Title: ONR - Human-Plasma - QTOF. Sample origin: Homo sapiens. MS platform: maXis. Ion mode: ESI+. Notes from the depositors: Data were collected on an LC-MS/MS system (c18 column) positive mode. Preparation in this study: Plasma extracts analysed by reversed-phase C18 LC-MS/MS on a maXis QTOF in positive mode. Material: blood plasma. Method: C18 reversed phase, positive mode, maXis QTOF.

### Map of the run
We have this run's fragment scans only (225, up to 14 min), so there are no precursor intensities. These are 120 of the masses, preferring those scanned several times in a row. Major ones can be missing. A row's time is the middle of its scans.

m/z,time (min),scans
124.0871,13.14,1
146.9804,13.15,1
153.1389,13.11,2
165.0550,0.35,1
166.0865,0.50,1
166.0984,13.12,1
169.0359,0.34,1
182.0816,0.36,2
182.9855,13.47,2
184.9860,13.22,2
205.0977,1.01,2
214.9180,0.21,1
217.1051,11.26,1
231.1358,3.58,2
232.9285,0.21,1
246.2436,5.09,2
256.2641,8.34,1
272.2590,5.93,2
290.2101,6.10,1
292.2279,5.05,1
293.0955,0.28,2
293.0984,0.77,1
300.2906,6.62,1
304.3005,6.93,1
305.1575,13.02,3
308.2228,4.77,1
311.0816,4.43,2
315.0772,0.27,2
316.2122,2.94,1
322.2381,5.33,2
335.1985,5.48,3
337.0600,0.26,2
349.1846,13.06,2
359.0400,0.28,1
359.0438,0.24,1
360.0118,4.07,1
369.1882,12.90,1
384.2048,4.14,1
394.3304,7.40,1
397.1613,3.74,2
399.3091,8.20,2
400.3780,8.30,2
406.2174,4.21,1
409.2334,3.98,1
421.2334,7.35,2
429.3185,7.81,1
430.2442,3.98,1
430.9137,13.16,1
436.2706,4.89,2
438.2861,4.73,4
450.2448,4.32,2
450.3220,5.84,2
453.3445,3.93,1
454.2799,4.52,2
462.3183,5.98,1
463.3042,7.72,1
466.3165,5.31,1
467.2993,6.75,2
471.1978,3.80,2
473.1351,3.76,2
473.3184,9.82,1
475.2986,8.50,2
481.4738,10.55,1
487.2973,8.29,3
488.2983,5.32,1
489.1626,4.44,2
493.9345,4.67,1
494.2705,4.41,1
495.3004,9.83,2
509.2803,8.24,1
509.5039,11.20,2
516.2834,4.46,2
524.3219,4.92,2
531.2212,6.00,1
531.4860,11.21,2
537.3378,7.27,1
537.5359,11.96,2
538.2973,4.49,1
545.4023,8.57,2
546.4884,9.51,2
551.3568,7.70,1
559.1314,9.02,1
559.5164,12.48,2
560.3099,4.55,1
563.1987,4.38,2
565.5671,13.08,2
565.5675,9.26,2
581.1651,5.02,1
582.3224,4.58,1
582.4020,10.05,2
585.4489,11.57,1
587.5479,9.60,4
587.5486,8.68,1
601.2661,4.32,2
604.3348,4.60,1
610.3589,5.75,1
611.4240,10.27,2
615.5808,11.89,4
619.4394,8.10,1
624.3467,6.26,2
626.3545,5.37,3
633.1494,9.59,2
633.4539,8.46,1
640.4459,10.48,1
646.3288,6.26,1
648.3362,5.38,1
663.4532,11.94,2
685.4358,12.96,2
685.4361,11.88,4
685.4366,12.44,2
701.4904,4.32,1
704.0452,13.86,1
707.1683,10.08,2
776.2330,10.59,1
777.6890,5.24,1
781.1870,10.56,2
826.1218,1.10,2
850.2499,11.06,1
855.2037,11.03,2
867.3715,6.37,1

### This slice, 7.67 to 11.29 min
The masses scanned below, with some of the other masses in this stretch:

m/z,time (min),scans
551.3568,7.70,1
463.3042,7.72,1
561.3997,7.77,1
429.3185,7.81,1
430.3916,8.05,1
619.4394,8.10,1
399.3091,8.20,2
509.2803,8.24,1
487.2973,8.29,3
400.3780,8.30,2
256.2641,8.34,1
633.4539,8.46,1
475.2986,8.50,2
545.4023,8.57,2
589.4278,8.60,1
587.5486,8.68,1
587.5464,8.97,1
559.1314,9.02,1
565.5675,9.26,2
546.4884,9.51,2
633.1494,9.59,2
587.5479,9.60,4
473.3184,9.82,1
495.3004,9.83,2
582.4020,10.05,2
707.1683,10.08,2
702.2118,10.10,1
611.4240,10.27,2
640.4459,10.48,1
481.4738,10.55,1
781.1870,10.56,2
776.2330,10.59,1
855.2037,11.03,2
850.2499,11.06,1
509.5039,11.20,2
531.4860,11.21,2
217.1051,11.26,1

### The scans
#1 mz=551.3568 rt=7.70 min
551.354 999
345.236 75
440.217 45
Ion formula C29H52NaO8+; adduct and structure open. This ion alone may not settle the call.

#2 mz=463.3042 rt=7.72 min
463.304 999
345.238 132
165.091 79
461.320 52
Ion formula probably C25H44NaO6+.
Peak formulas, by exact mass: 165.091 C10H13O2+; 345.238 C20H34NaO3+ (C5H10O3 lost); 463.304 C25H44NaO6+ (precursor)

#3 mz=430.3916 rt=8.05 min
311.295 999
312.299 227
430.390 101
Tentatively bis(2-hydroxyethyl)-methyl-(2-octadecanoyloxyethyl)azanium, CCCCCCCCCCCCCCCCCC(=O)OCC[N+](C)(CCO)CCO or a related isomer (C25H52NO4, [M]+).
Peak formulas, by exact mass: 311.295 C20H39O2+ (C5H13NO2 lost); 430.390 C25H52NO4+ (precursor)

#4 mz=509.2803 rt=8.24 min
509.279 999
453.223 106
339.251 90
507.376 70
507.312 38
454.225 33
Ion formula C29H43NaO4P+; adduct and structure open. This ion alone may not settle the call.

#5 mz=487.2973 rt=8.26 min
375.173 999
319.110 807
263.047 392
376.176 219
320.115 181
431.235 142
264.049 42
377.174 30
Tentatively CC(C)(C)c1cc2c(c(C(C)(C)C)c1)OP(=O)(O)Oc1c(cc(C(C)(C)C)cc1C(C)(C)C)C2 (C29H43O4P, [M+H]+).
Peak formulas, by exact mass: 263.047 C13H12O4P+; 319.110 C17H20O4P+ (C12H24 lost); 375.173 C21H28O4P+ (C8H16 lost); 431.235 C25H36O4P+ (C4H8 lost)
Ranked candidates for C29H43O4P [M+H]+: CC(C)(C)c1cc2c(c(C(C)(C)C)c1)OP(=O)(O)Oc1c(cc(C(C)(C)C)cc1C(C)(C)C)C2, p=0.53; CC(C)(C)c1ccc2c(C(C)(C)C)c1Cc1c(C(C)(C)C)ccc(c1C(C)(C)C)OP(=O)(O)O2, p=0.04; COP1(=O)Oc2c(cc(C(C)(C)C)cc2C(C)(C)C)-c2cc(C(C)(C)C)cc(C(C)(C)C)c2O1, p=0.04; CC(C)(C)c1cc2c(c(C(C)(C)C)c1)Cc1c(cc(C(C)(C)C)cc1C(C)(C)C)OP(=O)(O)O2, p=0.04; something else, p=0.35

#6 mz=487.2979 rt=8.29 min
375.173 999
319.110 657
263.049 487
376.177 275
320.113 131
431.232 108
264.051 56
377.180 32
Tentatively CC(C)(C)c1cc2c(c(C(C)(C)C)c1)OP(=O)(O)Oc1c(cc(C(C)(C)C)cc1C(C)(C)C)C2 (C29H43O4P, [M+H]+). Class: Organic phosphoric acids and derivatives.
Peak formulas, by exact mass: 319.110 C17H20O4P+ (C12H24 lost); 375.173 C21H28O4P+ (C8H16 lost); 431.232 C25H36O4P+ (C4H8 lost)
Ranked candidates for C29H43O4P [M+H]+: CC(C)(C)c1cc2c(c(C(C)(C)C)c1)OP(=O)(O)Oc1c(cc(C(C)(C)C)cc1C(C)(C)C)C2, p=0.53; CC(C)(C)c1ccc2c(C(C)(C)C)c1Cc1c(C(C)(C)C)ccc(c1C(C)(C)C)OP(=O)(O)O2, p=0.04; COP1(=O)Oc2c(cc(C(C)(C)C)cc2C(C)(C)C)-c2cc(C(C)(C)C)cc(C(C)(C)C)c2O1, p=0.04; CC(C)(C)c1cc2c(c(C(C)(C)C)c1)Cc1c(cc(C(C)(C)C)cc1C(C)(C)C)OP(=O)(O)O2, p=0.04; something else, p=0.35

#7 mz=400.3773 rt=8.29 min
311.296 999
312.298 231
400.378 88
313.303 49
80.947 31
Tentatively 2-hydroxyethyl-dimethyl-(2-octadecanoyloxyethyl)azanium, CCCCCCCCCCCCCCCCCC(=O)OCC[N+](C)(C)CCO or a related isomer (C24H50NO3, [M]+).
Peak formulas, by exact mass: 311.296 C20H39O2+ (C4H11NO lost); 400.378 C24H50NO3+ (precursor)

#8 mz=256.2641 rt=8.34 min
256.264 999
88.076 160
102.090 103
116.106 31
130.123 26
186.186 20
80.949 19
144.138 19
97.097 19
Likely Palmitamide, CCCCCCCCCCCCCCCC(N)=O or a close isomer (C16H33NO, [M+H]+).
Peak formulas, by exact mass: 88.076 C4H10NO+ (C12H24 lost); 130.123 C7H16NO+ (C9H18 lost); 144.138 C8H18NO+ (C8H16 lost); 186.186 C11H24NO+ (C5H10 lost); 256.264 C16H34NO+ (precursor)

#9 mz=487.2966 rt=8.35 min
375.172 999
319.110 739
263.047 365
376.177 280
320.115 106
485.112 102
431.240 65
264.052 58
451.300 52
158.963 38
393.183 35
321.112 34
Tentatively CC(C)(C)c1cc2c(c(C(C)(C)C)c1)OP(=O)(O)Oc1c(cc(C(C)(C)C)cc1C(C)(C)C)C2 (C29H43O4P, [M+H]+).
Peak formulas, by exact mass: 263.047 C13H12O4P+; 319.110 C17H20O4P+ (C12H24 lost); 375.172 C21H28O4P+ (C8H16 lost)
Ranked candidates for C29H43O4P [M+H]+: CC(C)(C)c1cc2c(c(C(C)(C)C)c1)OP(=O)(O)Oc1c(cc(C(C)(C)C)cc1C(C)(C)C)C2, p=0.58; something else, p=0.42

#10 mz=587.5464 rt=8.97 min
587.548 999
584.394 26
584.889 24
Ion formula probably C36H72N2NaO2+. This ion alone may not settle the call.

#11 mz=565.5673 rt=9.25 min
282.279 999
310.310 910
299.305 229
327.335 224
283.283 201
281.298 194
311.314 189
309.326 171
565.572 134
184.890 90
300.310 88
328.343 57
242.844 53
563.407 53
Tentatively N-[2-(hexadecanoylamino)ethyl]octadecanamide, CCCCCCCCCCCCCCCCCC(=O)NCCNC(=O)CCCCCCCCCCCCCCC or a related isomer (C36H72N2O2, [M+H]+). Class: Fatty Acyls.
Peak formulas, by exact mass: 282.279 C18H36NO+; 299.305 C18H39N2O+; 309.326 C20H41N2+; 310.310 C20H40NO+; 565.572 C36H73N2O2+ (precursor)
Ranked candidates for C36H72N2O2 [M+H]+: N-[2-(hexadecanoylamino)ethyl]octadecanamide, CCCCCCCCCCCCCCCCCC(=O)NCCNC(=O)CCCCCCCCCCCCCCC, p=0.43; something else, p=0.57

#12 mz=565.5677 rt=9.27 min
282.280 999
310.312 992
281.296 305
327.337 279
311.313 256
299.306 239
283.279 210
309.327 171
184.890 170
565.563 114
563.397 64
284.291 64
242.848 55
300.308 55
Tentatively N-[2-(hexadecanoylamino)ethyl]octadecanamide, CCCCCCCCCCCCCCCCCC(=O)NCCNC(=O)CCCCCCCCCCCCCCC or a related isomer (C36H72N2O2, [M+H]+).
Peak formulas, by exact mass: 281.296 C18H37N2+; 282.280 C18H36NO+; 299.306 C18H39N2O+; 309.327 C20H41N2+; 310.312 C20H40NO+; 327.337 C20H43N2O+; 565.563 C36H73N2O2+ (precursor)
Ranked candidates for C36H72N2O2 [M+H]+: N-[2-(hexadecanoylamino)ethyl]octadecanamide, CCCCCCCCCCCCCCCCCC(=O)NCCNC(=O)CCCCCCCCCCCCCCC, p=0.43; something else, p=0.57

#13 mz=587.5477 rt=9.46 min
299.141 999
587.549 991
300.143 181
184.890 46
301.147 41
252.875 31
Ion formula probably C36H72N2NaO2+. This ion alone may not settle the call.

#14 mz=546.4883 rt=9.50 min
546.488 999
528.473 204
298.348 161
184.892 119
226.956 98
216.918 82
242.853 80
Ion formula probably C35H64NO3+. This scan alone may not settle the call.

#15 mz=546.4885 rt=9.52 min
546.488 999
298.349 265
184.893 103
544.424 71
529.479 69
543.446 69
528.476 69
Ion formula C35H64NO3+; adduct and structure open. This scan alone may not settle the call.
Peak formulas, by exact mass: 298.349 C20H44N+; 528.476 C35H62NO2+ (H2O lost); 546.488 C35H64NO3+ (precursor)

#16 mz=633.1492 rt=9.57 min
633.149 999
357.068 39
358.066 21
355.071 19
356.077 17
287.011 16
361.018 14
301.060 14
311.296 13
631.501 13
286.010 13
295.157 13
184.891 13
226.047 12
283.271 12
Reads as siloxane background ion. This scan alone may not settle the call.

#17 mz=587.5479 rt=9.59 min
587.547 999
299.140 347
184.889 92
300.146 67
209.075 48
Ion formula probably C36H72N2NaO2+. This ion alone may not settle the call.

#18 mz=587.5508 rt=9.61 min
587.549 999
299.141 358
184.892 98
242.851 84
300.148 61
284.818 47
Ion formula probably C36H72N2NaO2+. This ion alone may not settle the call.

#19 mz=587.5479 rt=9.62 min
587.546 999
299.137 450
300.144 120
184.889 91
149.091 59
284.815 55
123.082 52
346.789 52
Ion formula C36H72N2NaO2+; adduct and structure open. This ion alone may not settle the call.

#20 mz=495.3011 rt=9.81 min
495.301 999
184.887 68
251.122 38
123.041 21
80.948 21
Ion formula probably C33H39N2O2+. This scan alone may not settle the call.

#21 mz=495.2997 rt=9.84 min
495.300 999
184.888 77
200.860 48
Ion formula probably C33H39N2O2+. This scan alone may not settle the call.

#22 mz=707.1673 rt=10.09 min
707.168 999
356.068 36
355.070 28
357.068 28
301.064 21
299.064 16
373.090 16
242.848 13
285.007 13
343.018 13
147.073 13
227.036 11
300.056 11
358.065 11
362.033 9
Reads as siloxane background ion. This scan alone may not settle the call.

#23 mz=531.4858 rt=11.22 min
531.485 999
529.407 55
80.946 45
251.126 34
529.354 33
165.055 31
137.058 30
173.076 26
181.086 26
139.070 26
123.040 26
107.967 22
Ion formula C32H64N2NaO2+; adduct and structure open. This ion alone may not settle the call.

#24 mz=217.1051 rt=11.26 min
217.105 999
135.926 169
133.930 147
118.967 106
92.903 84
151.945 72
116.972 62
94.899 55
Reads as inorganic or metal-containing ion.

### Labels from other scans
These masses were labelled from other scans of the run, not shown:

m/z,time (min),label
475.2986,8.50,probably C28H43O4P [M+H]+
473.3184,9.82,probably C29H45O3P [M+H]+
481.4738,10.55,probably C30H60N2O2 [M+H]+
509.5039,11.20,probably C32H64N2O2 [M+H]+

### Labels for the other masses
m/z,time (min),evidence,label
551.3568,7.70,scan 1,probably C29H52NaO8+
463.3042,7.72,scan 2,tentatively C25H44NaO6+
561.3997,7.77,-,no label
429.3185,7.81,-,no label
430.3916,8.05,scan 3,"tentatively bis(2-hydroxyethyl)-methyl-(2-octadecanoyloxyethyl)azanium or an isomer, C25H52NO4 [M]+, usually a lab contaminant"
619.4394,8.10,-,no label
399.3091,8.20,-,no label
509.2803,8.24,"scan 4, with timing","probably [M+Na]+ of the molecule that gives 487.2973 (C29H43O4P), usually a lab contaminant"
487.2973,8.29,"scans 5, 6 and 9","tentatively CC(C)(C)c1cc2c(c(C(C)(C)C)c1)OP(=O)(O)Oc1c(cc(C(C)(C)C)cc1C(C)(C)C)C2, C29H43O4P [M+H]+, usually a lab contaminant"
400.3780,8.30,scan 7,"tentatively 2-hydroxyethyl-dimethyl-(2-octadecanoyloxyethyl)azanium or an isomer, C24H50NO3 [M]+, usually a lab contaminant"
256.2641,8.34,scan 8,"likely Palmitamide or an isomer, C16H33NO [M+H]+, usually a lab contaminant"
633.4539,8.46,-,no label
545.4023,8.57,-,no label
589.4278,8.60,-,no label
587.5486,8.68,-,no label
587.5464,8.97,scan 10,tentatively C36H72N2NaO2+
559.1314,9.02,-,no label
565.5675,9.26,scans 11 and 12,"tentatively N-[2-(hexadecanoylamino)ethyl]octadecanamide or an isomer, C36H72N2O2 [M+H]+, usually a lab contaminant"
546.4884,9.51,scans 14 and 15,tentatively C35H64NO3+
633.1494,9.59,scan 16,probably a siloxane background ion
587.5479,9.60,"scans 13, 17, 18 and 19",tentatively C36H72N2NaO2+
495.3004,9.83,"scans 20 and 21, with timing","tentatively C33H39N2O2+, though it may just be [M+Na]+ of the molecule that gives 473.3184 (C29H45O3P)"
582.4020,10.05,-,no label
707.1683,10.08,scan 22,probably a siloxane background ion
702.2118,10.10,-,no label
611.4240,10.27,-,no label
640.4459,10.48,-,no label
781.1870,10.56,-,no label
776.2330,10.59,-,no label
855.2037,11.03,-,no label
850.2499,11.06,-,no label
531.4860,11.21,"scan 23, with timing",probably [M+Na]+ of the molecule that gives 509.5039 (C32H64N2O2)
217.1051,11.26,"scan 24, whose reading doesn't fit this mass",no label

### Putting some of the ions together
- At 8.29 min, 2 masses probably come from one molecule, tentatively CC(C)(C)c1cc2c(c(C(C)(C)C)c1)OP(=O)(O)Oc1c(cc(C(C)(C)C)cc1C(C)(C)C)C2 (C29H43O4P), usually a lab contaminant: 487.2973 [M+H]+ and 509.2803 [M+Na]+.
- At 11.20 min, 2 masses probably come from one molecule, C32H64N2O2: 509.5039 [M+H]+ and 531.4860 [M+Na]+.